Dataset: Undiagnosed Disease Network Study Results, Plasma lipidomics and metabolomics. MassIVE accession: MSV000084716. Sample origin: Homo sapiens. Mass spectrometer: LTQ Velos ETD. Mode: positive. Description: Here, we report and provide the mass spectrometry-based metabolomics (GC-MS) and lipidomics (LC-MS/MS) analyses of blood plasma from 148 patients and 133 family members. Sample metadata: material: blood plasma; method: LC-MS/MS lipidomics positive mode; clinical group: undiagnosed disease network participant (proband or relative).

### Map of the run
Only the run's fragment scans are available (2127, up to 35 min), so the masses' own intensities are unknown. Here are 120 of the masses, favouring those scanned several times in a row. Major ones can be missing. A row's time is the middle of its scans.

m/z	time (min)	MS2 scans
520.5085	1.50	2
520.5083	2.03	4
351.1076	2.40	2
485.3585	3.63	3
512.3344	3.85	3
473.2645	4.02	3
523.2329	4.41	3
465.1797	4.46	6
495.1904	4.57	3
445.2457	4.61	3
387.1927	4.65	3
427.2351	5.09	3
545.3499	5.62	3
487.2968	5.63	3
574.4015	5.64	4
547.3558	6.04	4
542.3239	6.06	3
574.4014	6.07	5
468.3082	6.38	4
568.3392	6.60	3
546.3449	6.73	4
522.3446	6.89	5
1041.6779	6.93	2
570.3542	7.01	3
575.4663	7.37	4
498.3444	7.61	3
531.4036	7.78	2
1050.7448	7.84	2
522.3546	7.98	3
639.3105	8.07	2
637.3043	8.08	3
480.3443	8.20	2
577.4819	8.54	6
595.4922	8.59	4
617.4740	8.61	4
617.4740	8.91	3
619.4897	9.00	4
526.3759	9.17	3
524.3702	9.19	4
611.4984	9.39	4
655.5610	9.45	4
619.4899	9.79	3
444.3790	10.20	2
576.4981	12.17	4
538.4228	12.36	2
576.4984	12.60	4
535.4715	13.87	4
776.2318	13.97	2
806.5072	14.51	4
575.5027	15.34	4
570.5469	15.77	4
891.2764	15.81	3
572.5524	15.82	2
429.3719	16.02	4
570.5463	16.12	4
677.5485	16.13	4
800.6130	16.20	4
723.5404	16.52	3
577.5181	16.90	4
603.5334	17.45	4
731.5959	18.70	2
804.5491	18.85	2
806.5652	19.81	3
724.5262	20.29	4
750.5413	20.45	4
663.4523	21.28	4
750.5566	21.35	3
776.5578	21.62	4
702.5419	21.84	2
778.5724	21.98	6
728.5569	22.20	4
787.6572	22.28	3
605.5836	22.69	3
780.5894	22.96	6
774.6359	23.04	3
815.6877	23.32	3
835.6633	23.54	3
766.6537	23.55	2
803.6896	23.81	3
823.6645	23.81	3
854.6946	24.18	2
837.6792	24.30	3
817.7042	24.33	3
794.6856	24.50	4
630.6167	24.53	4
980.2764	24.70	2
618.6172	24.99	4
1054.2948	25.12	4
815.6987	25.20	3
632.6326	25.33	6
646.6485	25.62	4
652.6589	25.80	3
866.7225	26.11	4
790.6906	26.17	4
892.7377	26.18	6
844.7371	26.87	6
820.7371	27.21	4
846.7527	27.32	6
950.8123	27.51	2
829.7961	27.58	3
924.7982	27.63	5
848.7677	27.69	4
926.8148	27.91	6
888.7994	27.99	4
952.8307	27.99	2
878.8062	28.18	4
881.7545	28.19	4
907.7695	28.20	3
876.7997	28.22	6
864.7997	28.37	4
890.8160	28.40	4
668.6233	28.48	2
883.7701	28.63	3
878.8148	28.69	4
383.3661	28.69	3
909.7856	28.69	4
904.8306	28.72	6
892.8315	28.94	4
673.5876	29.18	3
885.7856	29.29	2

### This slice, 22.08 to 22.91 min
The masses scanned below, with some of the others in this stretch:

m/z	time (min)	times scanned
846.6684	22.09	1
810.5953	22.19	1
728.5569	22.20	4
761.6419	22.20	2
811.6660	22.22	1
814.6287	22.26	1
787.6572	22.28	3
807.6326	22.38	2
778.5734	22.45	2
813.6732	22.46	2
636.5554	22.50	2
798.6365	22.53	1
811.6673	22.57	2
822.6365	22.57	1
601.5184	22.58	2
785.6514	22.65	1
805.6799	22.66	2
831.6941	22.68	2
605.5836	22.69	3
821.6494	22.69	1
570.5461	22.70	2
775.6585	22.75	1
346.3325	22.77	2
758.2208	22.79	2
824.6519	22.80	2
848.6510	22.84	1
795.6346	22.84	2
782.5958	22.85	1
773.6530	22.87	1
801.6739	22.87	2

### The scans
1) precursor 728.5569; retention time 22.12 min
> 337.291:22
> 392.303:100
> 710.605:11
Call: Tentative composition C41H79NO7P+. (p = 0.89) Likely class: Glycerophospholipids. A better scan would help confirm this.

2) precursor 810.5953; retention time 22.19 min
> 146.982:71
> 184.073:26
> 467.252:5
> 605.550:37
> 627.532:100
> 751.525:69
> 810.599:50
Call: Tentative composition C44H86NNaO8P+. A better scan would help confirm this. (p = 0.87)

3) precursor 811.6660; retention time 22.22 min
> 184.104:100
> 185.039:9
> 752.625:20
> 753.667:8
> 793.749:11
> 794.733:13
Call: Tentative composition C47H92N2O6P+. A better scan would help confirm this. Much of the strong signal is not assigned to this ion.

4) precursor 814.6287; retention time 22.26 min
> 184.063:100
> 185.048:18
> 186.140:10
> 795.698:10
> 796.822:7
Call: Composition C46H89NO8P+; not identified further. A better scan would help confirm this.

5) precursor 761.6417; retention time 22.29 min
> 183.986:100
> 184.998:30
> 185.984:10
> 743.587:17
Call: Tentative composition C43H88N2O6P+. The selected precursor is its M+2 isotope peak.

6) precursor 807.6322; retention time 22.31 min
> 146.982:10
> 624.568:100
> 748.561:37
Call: Losses from the precursor: C3H9N to 748.561. Tentatively the lipid SM 40:2;O2 (C45H89N2O6P, [M+Na]+). (p = 0.51)

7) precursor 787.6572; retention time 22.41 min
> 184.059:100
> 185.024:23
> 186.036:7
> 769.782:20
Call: Tentative composition C45H90N2O6P+. The selected precursor is its M+2 isotope peak.

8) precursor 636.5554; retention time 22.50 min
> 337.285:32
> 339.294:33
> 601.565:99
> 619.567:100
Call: Tentative composition C39H74NO5+. A better scan would help confirm this. Much of the strong signal is not assigned to this ion.

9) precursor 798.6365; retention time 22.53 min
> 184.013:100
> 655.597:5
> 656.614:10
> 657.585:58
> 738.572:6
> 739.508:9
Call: Tentative composition C46H89NO7P+. A better scan would help confirm this. (p = 0.84)

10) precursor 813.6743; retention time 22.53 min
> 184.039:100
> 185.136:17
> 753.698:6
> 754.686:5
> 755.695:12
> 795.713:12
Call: Tentatively the lipid SM 42:3;O2 (C47H91N2O6P, [M+H]+). The selected precursor is its M+2 isotope peak. (p = 0.60)

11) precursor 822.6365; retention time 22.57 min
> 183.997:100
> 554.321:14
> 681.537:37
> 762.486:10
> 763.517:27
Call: Tentative composition C48H89NO7P+. A better scan would help confirm this. Much of the strong signal is not assigned to this ion.

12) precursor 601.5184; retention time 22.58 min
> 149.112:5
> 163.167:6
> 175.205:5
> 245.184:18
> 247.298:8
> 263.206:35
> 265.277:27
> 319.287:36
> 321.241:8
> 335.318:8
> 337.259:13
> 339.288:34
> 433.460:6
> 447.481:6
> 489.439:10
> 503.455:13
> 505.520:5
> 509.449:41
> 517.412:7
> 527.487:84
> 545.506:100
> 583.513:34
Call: Tentative composition C39H69O4+. A better scan would help confirm this.

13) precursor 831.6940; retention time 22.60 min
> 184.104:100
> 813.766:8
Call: Tentative composition C47H96N2O7P+. A better scan would help confirm this.

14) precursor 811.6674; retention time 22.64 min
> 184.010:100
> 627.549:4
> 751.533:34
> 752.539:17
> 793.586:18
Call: Tentative composition C47H92N2O6P+. A better scan would help confirm this.

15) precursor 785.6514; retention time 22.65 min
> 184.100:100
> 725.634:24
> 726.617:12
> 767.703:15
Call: Probably SM 40:2;O2, C45H89N2O6P, as [M+H]+. (p = 0.85)

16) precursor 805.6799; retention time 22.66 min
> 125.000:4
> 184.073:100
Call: Tentative composition C45H94N2O7P+. (p = 0.74)

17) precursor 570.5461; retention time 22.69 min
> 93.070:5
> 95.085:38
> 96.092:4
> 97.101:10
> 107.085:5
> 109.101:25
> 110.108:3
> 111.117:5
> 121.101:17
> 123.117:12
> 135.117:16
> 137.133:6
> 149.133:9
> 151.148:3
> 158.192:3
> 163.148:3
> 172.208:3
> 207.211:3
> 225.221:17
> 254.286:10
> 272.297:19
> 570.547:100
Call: Tentative composition C35H72NO4+. A better scan would help confirm this. (p = 0.76)

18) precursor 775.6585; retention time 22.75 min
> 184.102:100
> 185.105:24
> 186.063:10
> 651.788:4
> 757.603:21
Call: Tentative composition C44H90N2O6P+. The selected precursor is its M+2 isotope peak.

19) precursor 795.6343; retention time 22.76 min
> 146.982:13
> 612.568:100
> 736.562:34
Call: Losses from the precursor: C3H9N to 736.562. Ion C44H89N2NaO6P+, likely [M+Na]+ of C44H89N2O6P; structure open. (p = 0.76) Likely class: Sphingolipids.

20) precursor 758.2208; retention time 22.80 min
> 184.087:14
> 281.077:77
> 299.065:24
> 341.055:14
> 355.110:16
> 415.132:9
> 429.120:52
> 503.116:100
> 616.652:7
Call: Reads as siloxane background ion. A better scan would help confirm this. (p = 0.93)

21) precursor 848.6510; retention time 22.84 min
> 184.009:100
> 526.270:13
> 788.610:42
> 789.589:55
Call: Composition C50H91NO7P+; not identified further. A better scan would help confirm this. Much of the strong signal is not assigned to this ion.

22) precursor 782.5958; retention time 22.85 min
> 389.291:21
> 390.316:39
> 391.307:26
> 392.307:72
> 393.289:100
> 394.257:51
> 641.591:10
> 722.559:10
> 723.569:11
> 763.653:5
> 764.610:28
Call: Tentative composition C45H83NO7P+. The selected precursor is its M+2 isotope peak.

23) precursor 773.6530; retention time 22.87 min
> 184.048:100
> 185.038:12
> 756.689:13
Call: Comes out with scan 19, and the two masses fit one molecule, C44H89N2O6P, as [M+Na]+ there and [M+H]+ here. So this ion is probably C44H90N2O6P+.

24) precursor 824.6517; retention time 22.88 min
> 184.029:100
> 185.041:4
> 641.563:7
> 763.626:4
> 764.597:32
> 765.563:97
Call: Tentative composition C48H91NO7P+. A better scan would help confirm this.

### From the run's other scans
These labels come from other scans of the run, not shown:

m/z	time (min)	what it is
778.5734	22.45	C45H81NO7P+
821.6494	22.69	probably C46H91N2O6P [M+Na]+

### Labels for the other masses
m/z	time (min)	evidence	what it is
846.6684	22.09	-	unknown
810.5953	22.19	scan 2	tentatively C44H86NNaO8P+
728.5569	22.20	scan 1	tentatively C41H79NO7P+
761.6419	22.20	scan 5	perhaps an isotope peak of C43H88N2O6P+
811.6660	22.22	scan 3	tentatively C47H92N2O6P+ (the spectrum may be mixed)
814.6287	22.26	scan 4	probably C46H89NO8P+
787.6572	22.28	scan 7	perhaps an isotope peak of C45H90N2O6P+
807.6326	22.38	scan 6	tentatively SM 40:2;O2, C45H89N2O6P [M+Na]+
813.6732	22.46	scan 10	perhaps an isotope peak of C47H92N2O6P+
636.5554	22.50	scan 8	tentatively C39H74NO5+ (the spectrum may be mixed)
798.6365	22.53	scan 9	tentatively C46H89NO7P+
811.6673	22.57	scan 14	tentatively C47H92N2O6P+
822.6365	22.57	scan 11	tentatively C48H89NO7P+ (the spectrum may be mixed)
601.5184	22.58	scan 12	tentatively C39H69O4+
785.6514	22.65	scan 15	likely SM 40:2;O2, C45H89N2O6P [M+H]+
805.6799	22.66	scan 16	tentatively C45H94N2O7P+
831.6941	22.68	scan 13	tentatively C47H96N2O7P+
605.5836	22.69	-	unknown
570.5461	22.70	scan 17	tentatively C35H72NO4+
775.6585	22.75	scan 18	perhaps an isotope peak of C44H90N2O6P+
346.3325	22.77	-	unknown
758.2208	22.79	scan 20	probably a siloxane background ion
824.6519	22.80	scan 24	tentatively C48H91NO7P+
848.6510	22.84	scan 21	probably C50H91NO7P+ (the spectrum may be mixed)
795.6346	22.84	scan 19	probably C44H89N2O6P [M+Na]+
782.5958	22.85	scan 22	perhaps an isotope peak of C45H83NO7P+
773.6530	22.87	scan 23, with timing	probably [M+H]+ of the molecule that gives 795.6346 (C44H89N2O6P)
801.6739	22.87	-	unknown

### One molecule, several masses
- At 22.84 min, 2 masses probably come from one molecule, C44H89N2O6P: 795.6346 [M+Na]+ and 773.6530 [M+H]+.